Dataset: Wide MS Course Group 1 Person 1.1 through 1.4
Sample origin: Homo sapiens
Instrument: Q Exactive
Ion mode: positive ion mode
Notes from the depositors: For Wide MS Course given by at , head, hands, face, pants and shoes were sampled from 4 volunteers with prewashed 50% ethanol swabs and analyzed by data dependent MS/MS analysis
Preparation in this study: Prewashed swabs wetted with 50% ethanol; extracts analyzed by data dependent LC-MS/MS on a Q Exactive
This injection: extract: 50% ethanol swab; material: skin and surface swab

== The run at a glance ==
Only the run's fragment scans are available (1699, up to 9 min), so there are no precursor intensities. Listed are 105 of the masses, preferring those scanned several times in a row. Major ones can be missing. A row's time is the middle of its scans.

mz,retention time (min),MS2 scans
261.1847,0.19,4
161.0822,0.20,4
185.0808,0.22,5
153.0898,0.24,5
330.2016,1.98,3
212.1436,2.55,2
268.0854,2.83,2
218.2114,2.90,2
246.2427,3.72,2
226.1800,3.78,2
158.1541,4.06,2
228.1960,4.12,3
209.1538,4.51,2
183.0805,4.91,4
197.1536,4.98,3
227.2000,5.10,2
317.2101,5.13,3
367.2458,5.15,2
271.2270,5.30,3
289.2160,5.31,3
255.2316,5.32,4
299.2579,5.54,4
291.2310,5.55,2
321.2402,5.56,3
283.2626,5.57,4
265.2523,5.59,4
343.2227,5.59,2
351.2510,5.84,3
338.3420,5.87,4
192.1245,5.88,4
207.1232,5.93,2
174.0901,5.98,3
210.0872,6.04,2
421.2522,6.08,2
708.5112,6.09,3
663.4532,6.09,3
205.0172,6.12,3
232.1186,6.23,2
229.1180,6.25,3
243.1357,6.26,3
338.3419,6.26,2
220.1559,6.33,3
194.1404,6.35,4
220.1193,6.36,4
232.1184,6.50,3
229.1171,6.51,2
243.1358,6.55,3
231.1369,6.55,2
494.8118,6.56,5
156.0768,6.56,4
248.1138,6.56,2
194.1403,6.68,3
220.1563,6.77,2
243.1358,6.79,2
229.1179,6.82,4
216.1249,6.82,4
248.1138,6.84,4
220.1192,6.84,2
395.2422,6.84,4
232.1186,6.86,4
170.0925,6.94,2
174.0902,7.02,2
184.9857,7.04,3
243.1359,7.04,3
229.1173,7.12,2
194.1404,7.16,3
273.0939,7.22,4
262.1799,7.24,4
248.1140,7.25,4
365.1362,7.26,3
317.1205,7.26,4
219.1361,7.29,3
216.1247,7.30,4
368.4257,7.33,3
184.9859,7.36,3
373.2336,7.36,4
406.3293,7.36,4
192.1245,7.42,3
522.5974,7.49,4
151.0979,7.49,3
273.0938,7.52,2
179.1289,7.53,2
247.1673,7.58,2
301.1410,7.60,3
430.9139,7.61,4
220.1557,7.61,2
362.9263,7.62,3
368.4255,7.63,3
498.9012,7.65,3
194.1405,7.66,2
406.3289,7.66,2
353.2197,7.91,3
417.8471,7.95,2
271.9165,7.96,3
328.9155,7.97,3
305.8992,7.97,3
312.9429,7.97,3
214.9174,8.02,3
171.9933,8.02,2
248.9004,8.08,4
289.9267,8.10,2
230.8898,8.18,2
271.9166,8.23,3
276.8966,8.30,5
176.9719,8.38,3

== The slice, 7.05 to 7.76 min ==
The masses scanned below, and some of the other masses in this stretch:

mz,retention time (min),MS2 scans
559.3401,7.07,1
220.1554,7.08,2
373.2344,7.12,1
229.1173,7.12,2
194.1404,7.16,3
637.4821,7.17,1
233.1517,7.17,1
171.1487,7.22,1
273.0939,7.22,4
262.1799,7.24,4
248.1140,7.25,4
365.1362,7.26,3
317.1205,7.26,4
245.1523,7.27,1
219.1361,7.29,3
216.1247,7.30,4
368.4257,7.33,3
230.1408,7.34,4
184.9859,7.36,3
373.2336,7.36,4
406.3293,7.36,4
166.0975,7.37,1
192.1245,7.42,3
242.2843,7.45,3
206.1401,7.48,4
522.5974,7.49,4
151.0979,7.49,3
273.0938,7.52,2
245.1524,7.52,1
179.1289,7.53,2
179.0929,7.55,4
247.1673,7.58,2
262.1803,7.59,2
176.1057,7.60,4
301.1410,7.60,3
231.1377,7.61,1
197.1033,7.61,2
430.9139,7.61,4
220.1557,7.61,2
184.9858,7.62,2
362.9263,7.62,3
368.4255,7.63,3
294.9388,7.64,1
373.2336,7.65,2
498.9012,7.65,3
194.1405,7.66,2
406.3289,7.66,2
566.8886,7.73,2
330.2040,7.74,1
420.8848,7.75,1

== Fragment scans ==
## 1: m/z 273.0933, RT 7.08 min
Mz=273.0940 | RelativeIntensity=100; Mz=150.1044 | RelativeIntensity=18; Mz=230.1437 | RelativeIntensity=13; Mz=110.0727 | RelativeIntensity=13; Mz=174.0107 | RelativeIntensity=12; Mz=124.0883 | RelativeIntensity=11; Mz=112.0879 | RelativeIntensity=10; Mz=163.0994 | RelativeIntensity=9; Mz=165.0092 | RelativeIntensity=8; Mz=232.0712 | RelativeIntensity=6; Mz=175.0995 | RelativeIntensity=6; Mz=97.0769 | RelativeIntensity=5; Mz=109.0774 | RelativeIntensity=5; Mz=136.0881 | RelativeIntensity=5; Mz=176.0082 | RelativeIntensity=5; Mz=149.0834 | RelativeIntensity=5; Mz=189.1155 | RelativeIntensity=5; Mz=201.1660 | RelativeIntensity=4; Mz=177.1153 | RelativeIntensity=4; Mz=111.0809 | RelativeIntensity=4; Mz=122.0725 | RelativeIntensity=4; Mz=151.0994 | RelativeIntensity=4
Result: Fragments with one fitting formula: 111.0809 C7H11O+. No confident formula. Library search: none.

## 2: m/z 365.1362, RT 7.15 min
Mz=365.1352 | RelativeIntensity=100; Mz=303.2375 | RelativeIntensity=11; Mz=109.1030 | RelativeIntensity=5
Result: Ion formula probably C20H22NaO5+. Another ion of the same compound would help confirm this.

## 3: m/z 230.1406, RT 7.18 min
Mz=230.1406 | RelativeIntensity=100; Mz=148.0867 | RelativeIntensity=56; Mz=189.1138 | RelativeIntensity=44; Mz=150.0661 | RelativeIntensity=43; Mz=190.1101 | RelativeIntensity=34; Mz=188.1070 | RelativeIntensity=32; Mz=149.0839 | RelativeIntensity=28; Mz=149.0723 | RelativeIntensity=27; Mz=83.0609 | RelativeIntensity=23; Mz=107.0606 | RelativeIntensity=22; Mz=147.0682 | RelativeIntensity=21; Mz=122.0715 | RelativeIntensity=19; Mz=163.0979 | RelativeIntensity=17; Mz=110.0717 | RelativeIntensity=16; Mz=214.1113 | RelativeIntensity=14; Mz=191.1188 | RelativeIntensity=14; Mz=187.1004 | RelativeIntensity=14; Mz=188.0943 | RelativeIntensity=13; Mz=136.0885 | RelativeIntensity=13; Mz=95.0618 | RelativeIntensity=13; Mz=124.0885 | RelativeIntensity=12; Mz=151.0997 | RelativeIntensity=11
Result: Neutral losses: C3H6 to 188.0943. Ion formula probably C12H16N5+. Another ion of the same compound would help confirm this.

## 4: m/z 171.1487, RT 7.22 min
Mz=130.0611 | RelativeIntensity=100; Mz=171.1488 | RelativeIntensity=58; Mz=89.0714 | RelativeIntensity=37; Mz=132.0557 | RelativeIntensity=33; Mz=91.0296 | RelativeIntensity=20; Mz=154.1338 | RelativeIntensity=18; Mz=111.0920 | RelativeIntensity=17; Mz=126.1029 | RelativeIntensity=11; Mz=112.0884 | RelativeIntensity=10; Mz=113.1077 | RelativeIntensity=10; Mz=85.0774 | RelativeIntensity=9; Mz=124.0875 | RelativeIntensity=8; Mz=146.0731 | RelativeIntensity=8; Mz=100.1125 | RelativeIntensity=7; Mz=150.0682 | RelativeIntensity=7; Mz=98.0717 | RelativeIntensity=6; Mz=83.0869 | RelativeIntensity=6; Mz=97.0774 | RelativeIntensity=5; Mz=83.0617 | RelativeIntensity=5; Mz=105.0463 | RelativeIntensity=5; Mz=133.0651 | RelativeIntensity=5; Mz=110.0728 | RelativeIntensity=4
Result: Ion formula probably C9H19N2O+. A better scan would help confirm this.

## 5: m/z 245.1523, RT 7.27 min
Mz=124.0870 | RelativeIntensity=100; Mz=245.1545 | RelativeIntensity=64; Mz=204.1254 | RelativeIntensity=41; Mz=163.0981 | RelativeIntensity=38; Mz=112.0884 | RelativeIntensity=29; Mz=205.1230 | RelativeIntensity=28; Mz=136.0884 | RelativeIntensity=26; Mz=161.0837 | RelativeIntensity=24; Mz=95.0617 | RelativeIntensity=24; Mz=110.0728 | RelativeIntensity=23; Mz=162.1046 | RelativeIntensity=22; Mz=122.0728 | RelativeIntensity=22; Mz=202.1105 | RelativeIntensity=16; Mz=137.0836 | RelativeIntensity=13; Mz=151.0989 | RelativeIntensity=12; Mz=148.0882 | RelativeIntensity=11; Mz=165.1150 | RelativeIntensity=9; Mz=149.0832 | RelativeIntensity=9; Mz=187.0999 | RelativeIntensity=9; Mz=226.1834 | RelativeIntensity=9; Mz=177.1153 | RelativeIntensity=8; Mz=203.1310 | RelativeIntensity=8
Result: Ion formula probably C16H21O2+. Another ion of the same compound would help confirm this.

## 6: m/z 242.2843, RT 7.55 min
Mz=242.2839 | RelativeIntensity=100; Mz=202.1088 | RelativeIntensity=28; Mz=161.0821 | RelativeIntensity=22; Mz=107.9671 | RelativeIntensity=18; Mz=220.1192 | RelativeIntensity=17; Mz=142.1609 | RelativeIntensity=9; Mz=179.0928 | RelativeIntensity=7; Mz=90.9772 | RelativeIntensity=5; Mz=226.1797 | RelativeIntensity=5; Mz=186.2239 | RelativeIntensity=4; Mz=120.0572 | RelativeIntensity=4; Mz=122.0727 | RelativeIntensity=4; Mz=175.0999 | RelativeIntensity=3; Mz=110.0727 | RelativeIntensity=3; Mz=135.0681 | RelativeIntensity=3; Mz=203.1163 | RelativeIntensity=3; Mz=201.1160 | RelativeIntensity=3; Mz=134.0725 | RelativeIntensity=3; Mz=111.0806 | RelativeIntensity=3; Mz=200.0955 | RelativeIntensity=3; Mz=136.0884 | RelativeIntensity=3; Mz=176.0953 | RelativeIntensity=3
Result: Ion formula probably C16H36N+.

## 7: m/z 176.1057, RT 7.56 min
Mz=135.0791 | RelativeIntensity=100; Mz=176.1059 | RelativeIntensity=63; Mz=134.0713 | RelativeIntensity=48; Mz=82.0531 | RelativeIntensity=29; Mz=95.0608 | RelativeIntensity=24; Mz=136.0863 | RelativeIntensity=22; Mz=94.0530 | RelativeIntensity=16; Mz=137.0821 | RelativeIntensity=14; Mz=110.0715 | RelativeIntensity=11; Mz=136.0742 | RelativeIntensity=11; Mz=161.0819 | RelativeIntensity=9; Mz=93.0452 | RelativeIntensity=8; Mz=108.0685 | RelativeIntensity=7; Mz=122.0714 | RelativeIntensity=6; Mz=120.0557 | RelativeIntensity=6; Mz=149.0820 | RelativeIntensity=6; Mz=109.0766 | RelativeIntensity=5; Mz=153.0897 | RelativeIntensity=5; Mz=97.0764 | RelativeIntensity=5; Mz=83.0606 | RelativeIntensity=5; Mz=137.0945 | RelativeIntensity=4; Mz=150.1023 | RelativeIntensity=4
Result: Fragments with one fitting formula: 134.0713 C7H8N3+, 122.0714 C6H8N3+, 120.0557 C6H6N3+, 110.0715 C5H8N3+, 109.0766 C6H9N2+. No confident formula. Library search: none.

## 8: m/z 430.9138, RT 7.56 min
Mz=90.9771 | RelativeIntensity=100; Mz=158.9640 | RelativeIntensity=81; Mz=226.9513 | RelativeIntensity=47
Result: Likely salt cluster ion.

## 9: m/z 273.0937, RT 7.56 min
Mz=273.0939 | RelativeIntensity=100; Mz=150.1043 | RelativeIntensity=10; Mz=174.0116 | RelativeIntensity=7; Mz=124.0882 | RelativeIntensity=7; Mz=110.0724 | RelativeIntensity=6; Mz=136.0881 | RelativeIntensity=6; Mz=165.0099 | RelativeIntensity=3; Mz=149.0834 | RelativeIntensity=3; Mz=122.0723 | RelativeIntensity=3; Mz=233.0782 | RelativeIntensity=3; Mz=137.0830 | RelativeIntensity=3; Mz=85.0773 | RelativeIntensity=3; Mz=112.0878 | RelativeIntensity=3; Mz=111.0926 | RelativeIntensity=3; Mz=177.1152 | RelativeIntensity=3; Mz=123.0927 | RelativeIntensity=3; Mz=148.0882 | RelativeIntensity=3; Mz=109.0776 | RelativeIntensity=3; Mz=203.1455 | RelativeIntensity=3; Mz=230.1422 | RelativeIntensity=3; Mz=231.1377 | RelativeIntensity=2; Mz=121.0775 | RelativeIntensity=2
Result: No confident formula. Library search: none.

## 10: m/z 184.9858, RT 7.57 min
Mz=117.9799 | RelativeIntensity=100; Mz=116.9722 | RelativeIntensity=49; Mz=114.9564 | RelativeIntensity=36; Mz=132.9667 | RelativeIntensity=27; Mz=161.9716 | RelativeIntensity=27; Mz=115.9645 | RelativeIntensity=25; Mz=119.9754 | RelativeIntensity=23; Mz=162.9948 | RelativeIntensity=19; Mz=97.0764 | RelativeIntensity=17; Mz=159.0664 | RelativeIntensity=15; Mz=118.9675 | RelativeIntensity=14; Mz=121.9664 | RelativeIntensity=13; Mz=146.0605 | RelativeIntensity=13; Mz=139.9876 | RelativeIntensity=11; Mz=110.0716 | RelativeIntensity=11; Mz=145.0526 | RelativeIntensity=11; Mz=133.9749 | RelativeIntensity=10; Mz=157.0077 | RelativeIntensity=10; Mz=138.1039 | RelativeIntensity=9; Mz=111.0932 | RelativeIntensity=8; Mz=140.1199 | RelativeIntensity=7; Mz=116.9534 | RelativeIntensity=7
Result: Likely inorganic or metal-containing ion.

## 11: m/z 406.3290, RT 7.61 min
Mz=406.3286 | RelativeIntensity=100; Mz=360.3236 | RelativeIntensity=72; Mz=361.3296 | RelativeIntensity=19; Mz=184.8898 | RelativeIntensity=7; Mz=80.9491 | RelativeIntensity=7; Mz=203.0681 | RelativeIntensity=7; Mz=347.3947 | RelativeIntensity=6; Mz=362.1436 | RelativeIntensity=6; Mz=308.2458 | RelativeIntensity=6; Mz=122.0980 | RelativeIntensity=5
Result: Ion formula probably C23H45NNaO3+. A better scan would help confirm this.
Ranked candidates for C23H45NO3 [M+Na]+:
- 0.06 11-(dodecanoylamino)undecanoic acid, CCCCCCCCCCCC(=O)NCCCCCCCCCCC(=O)O
- 0.03 Serinolamide A, CCCCCCCCCCCCCC=CCCC(=O)N(C)C(CO)COC
- 0.91 none of these

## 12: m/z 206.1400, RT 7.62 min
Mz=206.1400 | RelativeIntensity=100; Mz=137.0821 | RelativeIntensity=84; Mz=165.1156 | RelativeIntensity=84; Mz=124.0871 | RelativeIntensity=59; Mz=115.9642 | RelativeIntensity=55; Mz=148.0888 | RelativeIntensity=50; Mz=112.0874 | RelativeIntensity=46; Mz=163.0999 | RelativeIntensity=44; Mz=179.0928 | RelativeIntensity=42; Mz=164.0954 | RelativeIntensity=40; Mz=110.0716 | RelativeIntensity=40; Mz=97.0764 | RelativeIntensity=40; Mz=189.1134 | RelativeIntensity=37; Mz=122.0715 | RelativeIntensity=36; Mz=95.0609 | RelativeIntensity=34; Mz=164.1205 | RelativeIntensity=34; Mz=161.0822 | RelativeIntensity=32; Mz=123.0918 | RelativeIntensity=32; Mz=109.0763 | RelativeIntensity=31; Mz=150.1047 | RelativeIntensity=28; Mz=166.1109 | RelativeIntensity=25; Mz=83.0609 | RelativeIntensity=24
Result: Neutral losses: NH3 to 189.1134, C2H7N to 161.0822. Ion formula probably C10H16N5+.

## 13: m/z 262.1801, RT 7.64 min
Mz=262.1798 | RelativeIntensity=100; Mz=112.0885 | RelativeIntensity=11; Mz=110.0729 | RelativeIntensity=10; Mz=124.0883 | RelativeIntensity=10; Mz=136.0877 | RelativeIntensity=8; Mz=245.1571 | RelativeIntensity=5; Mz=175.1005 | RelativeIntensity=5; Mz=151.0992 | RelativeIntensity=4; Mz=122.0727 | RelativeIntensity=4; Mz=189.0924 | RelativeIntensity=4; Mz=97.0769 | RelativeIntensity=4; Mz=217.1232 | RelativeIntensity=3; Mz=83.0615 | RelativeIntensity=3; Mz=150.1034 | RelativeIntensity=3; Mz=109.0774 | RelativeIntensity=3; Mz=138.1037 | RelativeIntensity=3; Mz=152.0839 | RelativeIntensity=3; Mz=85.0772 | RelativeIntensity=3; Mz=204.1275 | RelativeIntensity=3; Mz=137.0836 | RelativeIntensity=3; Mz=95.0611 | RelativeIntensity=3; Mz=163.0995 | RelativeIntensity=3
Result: Neutral losses: C2H7N to 217.1232. Ion formula probably C16H24NO2+.

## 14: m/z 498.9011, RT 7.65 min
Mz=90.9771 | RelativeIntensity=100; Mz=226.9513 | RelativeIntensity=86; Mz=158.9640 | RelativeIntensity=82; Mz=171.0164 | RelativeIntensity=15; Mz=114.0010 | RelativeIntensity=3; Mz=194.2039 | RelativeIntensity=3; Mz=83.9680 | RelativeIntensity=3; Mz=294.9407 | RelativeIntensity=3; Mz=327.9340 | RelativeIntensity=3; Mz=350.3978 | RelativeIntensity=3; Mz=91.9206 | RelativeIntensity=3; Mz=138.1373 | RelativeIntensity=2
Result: Likely salt cluster ion.

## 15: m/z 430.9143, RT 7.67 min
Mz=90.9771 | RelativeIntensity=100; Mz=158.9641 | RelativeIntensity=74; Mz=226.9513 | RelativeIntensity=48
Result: Likely salt cluster ion.

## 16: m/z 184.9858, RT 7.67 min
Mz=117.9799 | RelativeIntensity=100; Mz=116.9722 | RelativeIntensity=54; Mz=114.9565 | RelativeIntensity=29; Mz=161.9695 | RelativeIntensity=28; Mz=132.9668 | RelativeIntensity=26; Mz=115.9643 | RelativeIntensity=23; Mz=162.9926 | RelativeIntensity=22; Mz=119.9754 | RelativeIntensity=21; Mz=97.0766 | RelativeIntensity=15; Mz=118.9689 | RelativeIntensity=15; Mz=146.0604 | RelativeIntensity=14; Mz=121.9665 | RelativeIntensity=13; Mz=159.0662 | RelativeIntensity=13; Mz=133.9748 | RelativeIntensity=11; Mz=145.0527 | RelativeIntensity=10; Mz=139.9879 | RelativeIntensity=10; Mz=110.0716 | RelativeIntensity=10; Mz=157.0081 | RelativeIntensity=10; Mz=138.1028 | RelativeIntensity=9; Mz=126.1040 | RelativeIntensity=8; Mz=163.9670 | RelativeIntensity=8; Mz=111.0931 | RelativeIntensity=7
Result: Likely inorganic or metal-containing ion.

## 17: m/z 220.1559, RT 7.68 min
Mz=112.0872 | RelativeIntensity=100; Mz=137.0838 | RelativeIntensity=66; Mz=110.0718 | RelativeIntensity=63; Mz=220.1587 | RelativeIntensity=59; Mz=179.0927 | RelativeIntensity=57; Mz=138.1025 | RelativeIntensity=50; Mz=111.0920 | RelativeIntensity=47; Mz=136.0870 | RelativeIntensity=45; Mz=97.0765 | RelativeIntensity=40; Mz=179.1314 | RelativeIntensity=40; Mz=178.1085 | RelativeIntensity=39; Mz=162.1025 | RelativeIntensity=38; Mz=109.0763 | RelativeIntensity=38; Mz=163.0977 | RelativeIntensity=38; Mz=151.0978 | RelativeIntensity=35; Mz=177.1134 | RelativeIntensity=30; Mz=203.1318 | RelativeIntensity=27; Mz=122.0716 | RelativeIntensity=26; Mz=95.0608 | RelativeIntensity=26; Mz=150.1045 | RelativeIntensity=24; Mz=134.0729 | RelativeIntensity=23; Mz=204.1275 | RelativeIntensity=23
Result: Neutral losses: C3H6 to 178.1085. Fragments with one fitting formula: 138.1025 C7H12N3+, 136.0870 C7H10N3+, 112.0872 C5H10N3+, 111.0920 C6H11N2+, 110.0718 C5H8N3+. No confident formula. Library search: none.

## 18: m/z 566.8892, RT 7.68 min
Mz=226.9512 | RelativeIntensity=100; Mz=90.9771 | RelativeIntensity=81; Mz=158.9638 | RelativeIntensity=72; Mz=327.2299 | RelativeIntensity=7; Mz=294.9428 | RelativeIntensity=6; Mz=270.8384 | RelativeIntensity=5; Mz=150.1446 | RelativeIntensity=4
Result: Likely salt cluster ion.

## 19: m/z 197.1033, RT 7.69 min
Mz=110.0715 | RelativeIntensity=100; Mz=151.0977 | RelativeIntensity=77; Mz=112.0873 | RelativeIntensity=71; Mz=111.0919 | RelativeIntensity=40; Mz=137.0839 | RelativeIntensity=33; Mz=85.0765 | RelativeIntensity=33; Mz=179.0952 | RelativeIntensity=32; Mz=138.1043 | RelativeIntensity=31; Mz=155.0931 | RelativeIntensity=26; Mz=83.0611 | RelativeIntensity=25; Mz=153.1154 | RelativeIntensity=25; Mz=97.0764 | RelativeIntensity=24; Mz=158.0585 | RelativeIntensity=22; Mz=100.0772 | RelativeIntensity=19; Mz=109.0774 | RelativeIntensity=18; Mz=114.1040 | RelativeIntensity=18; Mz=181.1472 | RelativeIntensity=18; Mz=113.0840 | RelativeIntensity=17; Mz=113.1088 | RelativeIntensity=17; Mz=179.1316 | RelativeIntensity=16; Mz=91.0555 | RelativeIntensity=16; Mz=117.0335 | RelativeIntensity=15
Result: Neutral losses: C2H2O to 155.0931, CH2O2 to 151.0977, C2H4O2 to 137.0839. Ion C8H13N4O2+, likely [M+H]+ of C8H12N4O2; structure open.
Ranked candidates for C8H12N4O2 [M+H]+:
- 0.09 2-acetamido-3-(1H-imidazol-5-yl)propanamide, CC(=O)NC(Cc1cnc[nH]1)C(N)=O
- 0.06 N-acetyl-2-amino-3-(1H-imidazol-5-yl)propanamide, CC(=O)NC(=O)C(N)Cc1cnc[nH]1
- 0.03 CC(=N)NC(Cc1cnc[nH]1)C(=O)O (in silico)
- 0.82 none of these

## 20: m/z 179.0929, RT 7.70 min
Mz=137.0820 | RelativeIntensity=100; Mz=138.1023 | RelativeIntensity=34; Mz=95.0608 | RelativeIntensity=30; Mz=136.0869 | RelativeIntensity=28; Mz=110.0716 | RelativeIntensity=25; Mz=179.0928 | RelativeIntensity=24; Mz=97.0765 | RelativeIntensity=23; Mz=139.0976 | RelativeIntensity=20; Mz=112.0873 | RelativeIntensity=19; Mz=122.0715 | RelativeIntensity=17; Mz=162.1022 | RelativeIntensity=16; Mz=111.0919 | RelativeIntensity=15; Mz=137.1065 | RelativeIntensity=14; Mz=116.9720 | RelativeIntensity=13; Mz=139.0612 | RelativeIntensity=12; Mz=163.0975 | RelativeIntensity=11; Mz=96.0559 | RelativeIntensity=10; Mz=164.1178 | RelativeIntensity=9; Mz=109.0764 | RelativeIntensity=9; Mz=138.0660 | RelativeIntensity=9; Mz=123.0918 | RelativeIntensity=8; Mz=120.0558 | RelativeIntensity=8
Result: Neutral losses: C2H2O to 137.0820, HNCO to 136.0869. Ion C8H11N4O+, likely [M+H]+ of C8H10N4O; structure open.

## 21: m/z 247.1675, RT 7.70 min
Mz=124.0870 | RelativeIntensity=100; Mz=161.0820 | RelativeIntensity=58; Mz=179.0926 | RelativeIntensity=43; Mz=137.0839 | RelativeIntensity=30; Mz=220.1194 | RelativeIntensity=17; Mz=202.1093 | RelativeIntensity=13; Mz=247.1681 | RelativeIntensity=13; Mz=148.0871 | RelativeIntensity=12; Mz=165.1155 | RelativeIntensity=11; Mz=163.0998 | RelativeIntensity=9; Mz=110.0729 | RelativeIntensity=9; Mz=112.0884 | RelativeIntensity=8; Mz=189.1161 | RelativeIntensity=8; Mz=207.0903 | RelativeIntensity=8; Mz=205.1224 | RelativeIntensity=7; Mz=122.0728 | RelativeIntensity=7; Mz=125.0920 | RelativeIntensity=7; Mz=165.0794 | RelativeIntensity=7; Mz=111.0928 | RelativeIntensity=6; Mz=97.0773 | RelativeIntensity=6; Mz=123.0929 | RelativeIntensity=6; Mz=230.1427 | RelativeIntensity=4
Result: Neutral losses: C2H7N to 202.1093. Ion formula probably C12H19N6+. Another ion of the same compound would help confirm this.

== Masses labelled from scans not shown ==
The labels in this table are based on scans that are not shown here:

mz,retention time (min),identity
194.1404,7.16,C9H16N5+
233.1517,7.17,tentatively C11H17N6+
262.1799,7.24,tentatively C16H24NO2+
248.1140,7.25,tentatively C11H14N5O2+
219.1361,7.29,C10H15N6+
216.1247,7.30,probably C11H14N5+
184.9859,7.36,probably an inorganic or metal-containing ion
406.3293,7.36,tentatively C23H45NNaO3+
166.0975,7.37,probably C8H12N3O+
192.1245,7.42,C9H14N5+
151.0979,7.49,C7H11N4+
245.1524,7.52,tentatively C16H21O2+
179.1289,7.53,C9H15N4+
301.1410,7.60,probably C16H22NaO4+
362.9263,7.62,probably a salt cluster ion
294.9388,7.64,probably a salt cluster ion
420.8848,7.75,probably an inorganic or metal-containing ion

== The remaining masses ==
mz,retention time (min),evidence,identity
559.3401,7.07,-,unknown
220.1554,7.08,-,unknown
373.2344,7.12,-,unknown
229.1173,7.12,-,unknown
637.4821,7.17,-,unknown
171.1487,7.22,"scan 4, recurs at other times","tentatively C9H19N2O+ (perhaps background, or a peak's tail)"
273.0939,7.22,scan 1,unknown
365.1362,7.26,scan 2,tentatively C20H22NaO5+
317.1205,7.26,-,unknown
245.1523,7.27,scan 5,tentatively C16H21O2+
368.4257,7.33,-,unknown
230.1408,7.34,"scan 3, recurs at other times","tentatively C12H16N5+ (perhaps background, or a peak's tail)"
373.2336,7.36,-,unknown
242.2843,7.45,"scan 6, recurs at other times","tentatively C16H36N+ (perhaps background, or a peak's tail)"
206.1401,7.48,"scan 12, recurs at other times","tentatively C10H16N5+ (perhaps background, or a peak's tail)"
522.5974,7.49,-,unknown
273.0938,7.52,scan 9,unknown
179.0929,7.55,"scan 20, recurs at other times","probably C8H10N4O [M+H]+ (perhaps background, or a peak's tail)"
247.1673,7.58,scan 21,tentatively C12H19N6+
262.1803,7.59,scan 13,tentatively C16H24NO2+
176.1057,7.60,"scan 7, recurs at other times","unknown (perhaps background, or a peak's tail)"
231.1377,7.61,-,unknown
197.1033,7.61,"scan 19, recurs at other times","probably C8H12N4O2 [M+H]+ (perhaps background, or a peak's tail)"
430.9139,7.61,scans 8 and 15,probably a salt cluster ion
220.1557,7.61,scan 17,unknown
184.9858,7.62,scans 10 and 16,probably an inorganic or metal-containing ion
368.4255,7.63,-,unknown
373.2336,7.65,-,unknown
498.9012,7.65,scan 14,probably a salt cluster ion
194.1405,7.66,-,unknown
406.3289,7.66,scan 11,tentatively C23H45NNaO3+
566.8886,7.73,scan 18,probably a salt cluster ion
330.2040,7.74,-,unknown